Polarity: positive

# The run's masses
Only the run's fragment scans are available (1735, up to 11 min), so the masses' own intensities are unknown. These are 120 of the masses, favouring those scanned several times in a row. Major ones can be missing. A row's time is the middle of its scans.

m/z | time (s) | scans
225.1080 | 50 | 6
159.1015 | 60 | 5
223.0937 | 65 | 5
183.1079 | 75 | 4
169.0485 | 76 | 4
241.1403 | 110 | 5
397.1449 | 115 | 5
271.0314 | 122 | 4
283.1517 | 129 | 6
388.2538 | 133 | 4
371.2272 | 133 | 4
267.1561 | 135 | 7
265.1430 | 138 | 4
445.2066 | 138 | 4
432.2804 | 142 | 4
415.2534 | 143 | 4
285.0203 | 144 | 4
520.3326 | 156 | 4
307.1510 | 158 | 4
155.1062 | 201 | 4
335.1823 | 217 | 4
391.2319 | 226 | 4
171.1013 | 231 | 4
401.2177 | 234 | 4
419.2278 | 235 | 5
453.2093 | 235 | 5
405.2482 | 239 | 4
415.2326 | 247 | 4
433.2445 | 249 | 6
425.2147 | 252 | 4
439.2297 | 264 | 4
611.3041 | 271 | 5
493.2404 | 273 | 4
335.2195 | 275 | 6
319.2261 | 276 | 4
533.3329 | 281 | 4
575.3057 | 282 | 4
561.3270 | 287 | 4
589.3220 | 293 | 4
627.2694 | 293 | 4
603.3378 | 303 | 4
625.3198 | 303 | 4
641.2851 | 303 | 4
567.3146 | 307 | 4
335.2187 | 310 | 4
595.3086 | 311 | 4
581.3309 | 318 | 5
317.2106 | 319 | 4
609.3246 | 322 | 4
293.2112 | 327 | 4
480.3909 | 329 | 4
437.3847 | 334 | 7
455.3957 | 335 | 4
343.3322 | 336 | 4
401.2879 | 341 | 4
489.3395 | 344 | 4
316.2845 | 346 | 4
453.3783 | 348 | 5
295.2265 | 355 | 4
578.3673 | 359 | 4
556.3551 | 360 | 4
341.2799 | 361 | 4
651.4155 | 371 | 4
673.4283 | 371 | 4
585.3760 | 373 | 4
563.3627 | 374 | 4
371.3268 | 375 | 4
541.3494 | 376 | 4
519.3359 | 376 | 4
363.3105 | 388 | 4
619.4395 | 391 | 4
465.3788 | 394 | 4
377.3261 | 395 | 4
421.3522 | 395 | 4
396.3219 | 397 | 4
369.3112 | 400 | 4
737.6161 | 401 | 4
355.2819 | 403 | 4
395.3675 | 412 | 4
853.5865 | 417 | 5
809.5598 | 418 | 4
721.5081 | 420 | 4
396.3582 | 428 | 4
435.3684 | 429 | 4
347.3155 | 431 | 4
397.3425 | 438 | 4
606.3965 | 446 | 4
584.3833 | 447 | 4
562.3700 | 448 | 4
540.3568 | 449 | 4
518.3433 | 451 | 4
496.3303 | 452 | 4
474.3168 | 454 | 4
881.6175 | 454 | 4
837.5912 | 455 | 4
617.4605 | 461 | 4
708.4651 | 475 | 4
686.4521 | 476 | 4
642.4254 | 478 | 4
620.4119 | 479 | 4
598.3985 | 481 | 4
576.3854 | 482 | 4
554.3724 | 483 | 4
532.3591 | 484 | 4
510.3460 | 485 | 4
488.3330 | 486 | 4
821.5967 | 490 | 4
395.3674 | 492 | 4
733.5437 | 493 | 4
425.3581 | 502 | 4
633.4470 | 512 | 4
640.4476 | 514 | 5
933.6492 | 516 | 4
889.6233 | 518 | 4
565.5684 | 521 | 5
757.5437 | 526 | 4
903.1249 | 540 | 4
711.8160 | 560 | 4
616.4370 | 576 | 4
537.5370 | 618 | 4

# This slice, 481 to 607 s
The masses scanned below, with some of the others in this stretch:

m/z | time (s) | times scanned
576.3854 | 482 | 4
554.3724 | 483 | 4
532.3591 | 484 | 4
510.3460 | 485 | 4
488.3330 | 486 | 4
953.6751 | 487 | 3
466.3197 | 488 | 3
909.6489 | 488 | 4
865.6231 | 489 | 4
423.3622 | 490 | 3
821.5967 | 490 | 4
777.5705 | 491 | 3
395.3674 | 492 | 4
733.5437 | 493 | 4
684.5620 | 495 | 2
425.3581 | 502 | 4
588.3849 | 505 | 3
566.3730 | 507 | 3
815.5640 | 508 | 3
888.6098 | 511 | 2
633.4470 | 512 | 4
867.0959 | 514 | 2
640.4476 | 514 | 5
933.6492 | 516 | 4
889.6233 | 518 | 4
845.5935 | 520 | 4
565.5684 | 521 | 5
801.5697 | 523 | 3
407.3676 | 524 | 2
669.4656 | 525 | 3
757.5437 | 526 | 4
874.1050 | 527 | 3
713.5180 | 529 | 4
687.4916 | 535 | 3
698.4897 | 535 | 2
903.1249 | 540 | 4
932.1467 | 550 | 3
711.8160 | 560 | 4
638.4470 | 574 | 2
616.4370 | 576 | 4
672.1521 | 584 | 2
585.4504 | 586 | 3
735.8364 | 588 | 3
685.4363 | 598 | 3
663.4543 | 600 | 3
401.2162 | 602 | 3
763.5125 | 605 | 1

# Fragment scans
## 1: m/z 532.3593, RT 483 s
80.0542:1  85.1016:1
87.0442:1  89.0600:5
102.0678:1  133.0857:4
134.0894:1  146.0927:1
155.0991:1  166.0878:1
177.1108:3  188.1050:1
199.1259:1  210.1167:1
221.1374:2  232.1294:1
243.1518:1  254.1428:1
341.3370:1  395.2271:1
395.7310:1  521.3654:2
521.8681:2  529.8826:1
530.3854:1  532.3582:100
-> By mass alone: 133.0857 C6H13O3+, 89.0600 C4H9O2+, 87.0442 C4H7O2+, 85.1016 C6H13+. Possible markers: 133.0857 (polyethylene glycol unit), 89.0600 (polyethylene glycol unit). No confident formula. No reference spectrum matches.

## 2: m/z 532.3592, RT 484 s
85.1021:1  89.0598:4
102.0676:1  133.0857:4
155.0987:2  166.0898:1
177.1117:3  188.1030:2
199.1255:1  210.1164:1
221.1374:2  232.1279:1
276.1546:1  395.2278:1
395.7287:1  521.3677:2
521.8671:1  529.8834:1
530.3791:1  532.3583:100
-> By mass alone: 133.0857 C6H13O3+, 89.0598 C4H9O2+. Possible markers: 133.0857 (polyethylene glycol unit), 89.0598 (polyethylene glycol unit). No confident formula. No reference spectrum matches.

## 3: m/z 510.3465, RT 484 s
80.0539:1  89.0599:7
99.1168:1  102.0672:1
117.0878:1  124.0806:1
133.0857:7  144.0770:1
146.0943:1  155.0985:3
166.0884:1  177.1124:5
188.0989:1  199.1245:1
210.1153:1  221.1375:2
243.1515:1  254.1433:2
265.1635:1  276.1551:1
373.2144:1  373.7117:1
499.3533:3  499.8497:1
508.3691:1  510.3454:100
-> Tentative composition C25H54NO5P2+. This scan alone may not settle the call.

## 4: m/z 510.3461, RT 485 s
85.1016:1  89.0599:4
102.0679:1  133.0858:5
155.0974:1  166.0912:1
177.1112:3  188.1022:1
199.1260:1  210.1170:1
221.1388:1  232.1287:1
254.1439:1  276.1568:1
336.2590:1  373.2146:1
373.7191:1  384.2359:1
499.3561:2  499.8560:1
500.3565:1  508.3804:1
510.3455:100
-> Tentative composition C25H54NO5P2+. This scan alone may not settle the call.

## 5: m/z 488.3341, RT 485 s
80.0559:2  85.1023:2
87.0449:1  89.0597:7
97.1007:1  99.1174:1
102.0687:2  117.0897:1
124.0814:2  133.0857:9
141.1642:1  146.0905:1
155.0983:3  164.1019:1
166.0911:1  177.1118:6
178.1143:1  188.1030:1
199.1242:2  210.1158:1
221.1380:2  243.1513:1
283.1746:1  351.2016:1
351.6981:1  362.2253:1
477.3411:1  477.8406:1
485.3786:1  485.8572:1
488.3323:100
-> By mass alone: 141.1642 C10H21+, 133.0857 C6H13O3+, 99.1174 C7H15+, 97.1007 C7H13+, 89.0597 C4H9O2+. Possible markers: 133.0857 (polyethylene glycol unit), 89.0597 (polyethylene glycol unit). No confident formula. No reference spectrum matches.

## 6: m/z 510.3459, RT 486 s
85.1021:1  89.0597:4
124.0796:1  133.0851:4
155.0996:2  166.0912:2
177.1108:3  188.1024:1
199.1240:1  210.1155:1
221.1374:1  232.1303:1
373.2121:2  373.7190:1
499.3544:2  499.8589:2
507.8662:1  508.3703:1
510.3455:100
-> Tentative composition C25H54NO5P2+. This scan alone may not settle the call.

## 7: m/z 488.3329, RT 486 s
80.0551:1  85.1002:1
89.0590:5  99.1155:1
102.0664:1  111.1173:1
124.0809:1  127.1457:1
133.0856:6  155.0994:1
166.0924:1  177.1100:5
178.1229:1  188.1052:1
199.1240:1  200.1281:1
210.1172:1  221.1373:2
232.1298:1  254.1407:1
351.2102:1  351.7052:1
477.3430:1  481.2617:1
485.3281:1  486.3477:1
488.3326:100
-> By mass alone: 133.0856 C6H13O3+, 111.1173 C8H15+, 89.0590 C4H9O2+. Possible markers: 133.0856 (polyethylene glycol unit), 89.0590 (polyethylene glycol unit). No confident formula. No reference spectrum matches.

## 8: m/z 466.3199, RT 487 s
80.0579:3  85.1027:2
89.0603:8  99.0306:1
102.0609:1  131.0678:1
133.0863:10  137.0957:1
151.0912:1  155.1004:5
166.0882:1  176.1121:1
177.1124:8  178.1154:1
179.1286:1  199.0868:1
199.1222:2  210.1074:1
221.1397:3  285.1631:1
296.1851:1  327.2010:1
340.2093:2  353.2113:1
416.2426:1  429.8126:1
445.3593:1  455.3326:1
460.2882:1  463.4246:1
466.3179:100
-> By mass alone: 137.0957 C9H13O+, 133.0863 C6H13O3+. Possible markers: 133.0863 (polyethylene glycol unit). No confident formula. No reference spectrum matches.

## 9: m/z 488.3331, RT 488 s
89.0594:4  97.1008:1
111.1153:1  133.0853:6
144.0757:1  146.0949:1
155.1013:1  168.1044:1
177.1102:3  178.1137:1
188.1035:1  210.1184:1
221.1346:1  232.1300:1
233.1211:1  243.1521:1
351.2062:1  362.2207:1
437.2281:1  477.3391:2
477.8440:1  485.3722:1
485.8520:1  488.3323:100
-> By mass alone: 97.1008 C7H13+, 89.0594 C4H9O2+. Possible markers: 89.0594 (polyethylene glycol unit). No confident formula. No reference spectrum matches.

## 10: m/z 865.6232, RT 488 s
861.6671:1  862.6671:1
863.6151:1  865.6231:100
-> Tentative composition C44H90NaO14+. Another ion of the same compound would help confirm this.

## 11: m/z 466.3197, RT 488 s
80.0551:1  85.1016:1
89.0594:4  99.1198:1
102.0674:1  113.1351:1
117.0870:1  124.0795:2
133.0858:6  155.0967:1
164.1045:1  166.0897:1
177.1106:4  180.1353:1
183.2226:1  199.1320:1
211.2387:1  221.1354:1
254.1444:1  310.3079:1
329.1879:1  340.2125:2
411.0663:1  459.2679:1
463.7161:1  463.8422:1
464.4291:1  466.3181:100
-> By mass alone: 133.0858 C6H13O3+, 89.0594 C4H9O2+, 85.1016 C6H13+. Possible markers: 133.0858 (polyethylene glycol unit), 89.0594 (polyethylene glycol unit). No confident formula. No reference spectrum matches.

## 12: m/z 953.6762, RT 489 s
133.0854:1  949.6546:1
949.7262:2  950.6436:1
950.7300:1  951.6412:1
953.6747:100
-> The ion is C48H98NaO16+. Another ion of the same compound would help confirm this.

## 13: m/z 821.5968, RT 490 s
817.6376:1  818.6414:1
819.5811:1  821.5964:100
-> Tentative composition C42H86NaO13+. Another ion of the same compound would help confirm this.

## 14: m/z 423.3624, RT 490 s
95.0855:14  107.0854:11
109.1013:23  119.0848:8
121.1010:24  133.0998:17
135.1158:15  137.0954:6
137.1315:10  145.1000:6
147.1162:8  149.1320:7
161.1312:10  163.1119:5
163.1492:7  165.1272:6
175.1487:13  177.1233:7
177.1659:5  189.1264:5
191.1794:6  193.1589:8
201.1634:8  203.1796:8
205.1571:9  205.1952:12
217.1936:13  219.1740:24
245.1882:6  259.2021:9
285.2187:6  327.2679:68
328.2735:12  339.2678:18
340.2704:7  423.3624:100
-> Ion C30H47O+, likely [M+H]+ of C30H46O; structure open.
Annotated peaks:
- 95.0855: C7H11+
- 107.0854: C8H11+
- 109.1013: C8H13+
- 119.0848: C9H11+
- 121.1010: C9H13+
- 135.1158: C10H15+
- 137.0954: C9H13O+
- 137.1315: C10H17+
- 145.1000: C11H13+
- 147.1162: C11H15+
- 149.1320: C11H17+
- 163.1119: C11H15O+
- 165.1272: C11H17O+
- 175.1487: C13H19+
- 189.1264: C13H17O+
- 191.1794: C14H23+
- 193.1589: C13H21O+
- 201.1634: C15H21+
- 203.1796: C15H23+
- 205.1952: C15H25+
- 219.1740: C15H23O+
- 327.2679: C23H35O+ (C7H12 lost)
- 339.2678: C24H35O+ (C6H12 lost)
- 423.3624: precursor

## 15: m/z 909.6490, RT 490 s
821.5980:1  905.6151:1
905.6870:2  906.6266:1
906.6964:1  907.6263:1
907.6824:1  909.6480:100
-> Tentative composition C46H94NaO15+. Another ion of the same compound would help confirm this.

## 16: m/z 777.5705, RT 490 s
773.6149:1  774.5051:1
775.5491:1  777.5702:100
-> Tentative composition C40H82NaO12+. Another ion of the same compound would help confirm this.

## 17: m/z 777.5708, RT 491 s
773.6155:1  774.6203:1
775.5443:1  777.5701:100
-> Tentative composition C40H82NaO12+. Another ion of the same compound would help confirm this.

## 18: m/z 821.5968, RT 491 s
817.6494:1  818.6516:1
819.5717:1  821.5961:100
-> Tentative composition C42H86NaO13+. Another ion of the same compound would help confirm this.

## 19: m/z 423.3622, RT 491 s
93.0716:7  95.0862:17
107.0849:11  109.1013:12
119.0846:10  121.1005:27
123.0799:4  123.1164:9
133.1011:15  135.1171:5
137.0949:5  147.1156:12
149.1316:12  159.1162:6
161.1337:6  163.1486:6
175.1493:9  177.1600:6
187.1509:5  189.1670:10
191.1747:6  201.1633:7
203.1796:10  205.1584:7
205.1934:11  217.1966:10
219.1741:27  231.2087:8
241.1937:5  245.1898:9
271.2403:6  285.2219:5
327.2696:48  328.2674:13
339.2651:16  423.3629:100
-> Ion C30H47O+, likely [M+H]+ of C30H46O; structure open.
Annotated peaks:
- 95.0862: C7H11+
- 107.0849: C8H11+
- 109.1013: C8H13+
- 119.0846: C9H11+
- 121.1005: C9H13+
- 123.0799: C8H11O+
- 123.1164: C9H15+
- 133.1011: C10H13+
- 135.1171: C10H15+
- 137.0949: C9H13O+
- 147.1156: C11H15+
- 149.1316: C11H17+
- 159.1162: C12H15+
- 163.1486: C12H19+
- 201.1633: C15H21+
- 203.1796: C15H23+
- 205.1584: C14H21O+
- 219.1741: C15H23O+
- 241.1937: C18H25+ (C12H22O lost)
- 245.1898: C17H25O+ (C13H22 lost)
- 271.2403: C20H31+ (C10H16O lost)
- 285.2219: C20H29O+ (C10H18 lost)
- 423.3629: precursor

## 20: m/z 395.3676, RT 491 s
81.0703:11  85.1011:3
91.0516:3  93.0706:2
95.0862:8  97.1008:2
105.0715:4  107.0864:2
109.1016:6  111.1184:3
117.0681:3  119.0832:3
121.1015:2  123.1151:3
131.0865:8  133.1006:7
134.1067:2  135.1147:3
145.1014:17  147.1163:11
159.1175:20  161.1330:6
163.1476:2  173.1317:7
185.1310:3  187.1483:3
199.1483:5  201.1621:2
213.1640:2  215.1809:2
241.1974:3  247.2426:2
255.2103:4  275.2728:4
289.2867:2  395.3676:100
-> Tentative composition C29H47+.
Structure candidates, most likely first:
- Ikshusterol, CCC(CCC(C)C1CCC2C3C(O)C=C4CC(O)CCC4(C)C3CCC12C)C(C)C as [M+H-2H2O]+, p=0.19
- Stigmast-4-ene-3,6-diol, CCC(CCC(C)C1CCC2C3CC(O)C4=CC(O)CCC4(C)C3CCC12C)C(C)C as [M+H-2H2O]+, p=0.04
- CCC(CCC(C)C1CCC2C3C=CC4=CC=CCC4(C)C3CCC12C)C(C)C as [M+H]+, p=0.04
- not listed, p=0.73
Annotated peaks:
- 81.0703: C6H9+
- 85.1011: C6H13+
- 93.0706: C7H9+
- 95.0862: C7H11+
- 97.1008: C7H13+
- 109.1016: C8H13+
- 121.1015: C9H13+
- 133.1006: C10H13+
- 145.1014: C11H13+
- 147.1163: C11H15+
- 159.1175: C12H15+
- 161.1330: C12H17+
- 163.1476: C12H19+
- 173.1317: C13H17+
- 187.1483: C14H19+
- 199.1483: C15H19+ (C14H28 lost)
- 213.1640: C16H21+ (C13H26 lost)
- 247.2426: C18H31+ (C11H16 lost)
- 255.2103: C19H27+ (C10H20 lost)
- 275.2728: C20H35+ (C9H12 lost)
- 395.3676: precursor

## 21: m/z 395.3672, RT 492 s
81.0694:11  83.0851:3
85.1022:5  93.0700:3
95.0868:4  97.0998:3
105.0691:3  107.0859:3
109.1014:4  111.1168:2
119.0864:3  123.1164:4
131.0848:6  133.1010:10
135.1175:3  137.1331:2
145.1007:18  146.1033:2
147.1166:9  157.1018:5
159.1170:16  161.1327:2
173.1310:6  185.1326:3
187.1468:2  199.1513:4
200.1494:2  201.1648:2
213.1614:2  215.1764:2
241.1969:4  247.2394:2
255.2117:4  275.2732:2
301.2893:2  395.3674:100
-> Tentative composition C29H47+.
Structure candidates, most likely first:
- Ikshusterol, CCC(CCC(C)C1CCC2C3C(O)C=C4CC(O)CCC4(C)C3CCC12C)C(C)C as [M+H-2H2O]+, p=0.19
- Stigmast-4-ene-3,6-diol, CCC(CCC(C)C1CCC2C3CC(O)C4=CC(O)CCC4(C)C3CCC12C)C(C)C as [M+H-2H2O]+, p=0.04
- CCC(CCC(C)C1CCC2C3C=CC4=CC=CCC4(C)C3CCC12C)C(C)C as [M+H]+, p=0.04
- not listed, p=0.73
Annotated peaks:
- 81.0694: C6H9+
- 83.0851: C6H11+
- 93.0700: C7H9+
- 105.0691: C8H9+
- 107.0859: C8H11+
- 109.1014: C8H13+
- 111.1168: C8H15+
- 123.1164: C9H15+
- 131.0848: C10H11+
- 133.1010: C10H13+
- 135.1175: C10H15+
- 137.1331: C10H17+
- 145.1007: C11H13+
- 147.1166: C11H15+
- 157.1018: C12H13+
- 159.1170: C12H15+
- 161.1327: C12H17+
- 185.1326: C14H17+
- 275.2732: C20H35+ (C9H12 lost)
- 301.2893: C22H37+ (C7H10 lost)
- 395.3674: precursor

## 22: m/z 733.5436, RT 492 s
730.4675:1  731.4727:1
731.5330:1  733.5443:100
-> Tentative composition C38H78NaO11+. Another ion of the same compound would help confirm this.

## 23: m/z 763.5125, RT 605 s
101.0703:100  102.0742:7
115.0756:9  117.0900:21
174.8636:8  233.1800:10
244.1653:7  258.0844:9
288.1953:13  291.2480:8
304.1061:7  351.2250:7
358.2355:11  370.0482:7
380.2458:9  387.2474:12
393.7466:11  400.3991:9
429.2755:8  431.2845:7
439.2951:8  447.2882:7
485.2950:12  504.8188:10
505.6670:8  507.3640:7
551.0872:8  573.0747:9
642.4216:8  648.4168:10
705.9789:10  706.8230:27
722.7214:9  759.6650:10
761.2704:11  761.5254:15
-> By mass alone: 115.0756 C6H11O2+, 101.0703 C4H9N2O+. No confident formula. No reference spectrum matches.

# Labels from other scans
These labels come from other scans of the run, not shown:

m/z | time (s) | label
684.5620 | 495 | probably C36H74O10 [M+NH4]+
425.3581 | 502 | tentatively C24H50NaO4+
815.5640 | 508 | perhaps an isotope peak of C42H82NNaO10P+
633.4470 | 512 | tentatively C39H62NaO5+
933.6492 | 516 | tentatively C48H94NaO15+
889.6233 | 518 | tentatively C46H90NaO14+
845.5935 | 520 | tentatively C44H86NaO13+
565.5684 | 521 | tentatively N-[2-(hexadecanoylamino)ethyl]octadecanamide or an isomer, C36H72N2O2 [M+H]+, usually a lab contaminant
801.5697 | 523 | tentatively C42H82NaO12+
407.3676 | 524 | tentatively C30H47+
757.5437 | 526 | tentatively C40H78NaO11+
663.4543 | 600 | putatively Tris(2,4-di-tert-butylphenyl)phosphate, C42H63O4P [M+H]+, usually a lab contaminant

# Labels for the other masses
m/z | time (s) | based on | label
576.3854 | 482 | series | probably an ethoxylated polymer, one of a series 44.026 Da apart in neutral mass
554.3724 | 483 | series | probably an ethoxylated polymer, one of a series 44.026 Da apart in neutral mass
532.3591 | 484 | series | probably an ethoxylated polymer, one of a series 44.026 Da apart in neutral mass
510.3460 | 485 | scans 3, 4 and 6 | tentatively C25H54NO5P2+, in a PEG-type series, so probably a contaminant
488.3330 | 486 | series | probably an ethoxylated polymer, one of a series 44.026 Da apart in neutral mass
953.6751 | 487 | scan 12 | probably C48H98NaO16+, in a PEG-type series, so probably a contaminant
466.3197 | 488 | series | probably an ethoxylated polymer, one of a series 44.026 Da apart in neutral mass
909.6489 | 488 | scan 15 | tentatively C46H94NaO15+, in a PEG-type series, so probably a contaminant
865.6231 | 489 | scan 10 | tentatively C44H90NaO14+, in a PEG-type series, so probably a contaminant
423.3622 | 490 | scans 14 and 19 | probably C30H46O [M+H]+
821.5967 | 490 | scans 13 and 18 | tentatively C42H86NaO13+, in a PEG-type series, so probably a contaminant
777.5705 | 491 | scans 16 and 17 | tentatively C40H82NaO12+, in a PEG-type series, so probably a contaminant
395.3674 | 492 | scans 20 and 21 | tentatively C29H47+
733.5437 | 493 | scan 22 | tentatively C38H78NaO11+, in a PEG-type series, so probably a contaminant
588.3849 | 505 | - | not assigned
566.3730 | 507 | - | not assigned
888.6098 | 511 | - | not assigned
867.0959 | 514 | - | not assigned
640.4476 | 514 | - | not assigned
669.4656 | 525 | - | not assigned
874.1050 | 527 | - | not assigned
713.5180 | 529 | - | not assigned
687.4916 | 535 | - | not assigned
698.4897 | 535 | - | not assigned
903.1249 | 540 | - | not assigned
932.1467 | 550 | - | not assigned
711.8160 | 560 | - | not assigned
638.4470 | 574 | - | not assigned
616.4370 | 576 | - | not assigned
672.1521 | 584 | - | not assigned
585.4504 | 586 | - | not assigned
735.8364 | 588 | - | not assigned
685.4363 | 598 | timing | probably [M+Na]+ of the molecule that gives 663.4543 (putatively Tris(2,4-di-tert-butylphenyl)phosphate), usually a lab contaminant
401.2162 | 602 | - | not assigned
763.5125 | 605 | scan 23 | not assigned

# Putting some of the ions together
- At 600 s, 2 masses probably come from one molecule, putatively Tris(2,4-di-tert-butylphenyl)phosphate (C42H63O4P), usually a lab contaminant: 663.4543 [M+H]+ and 685.4363 [M+Na]+.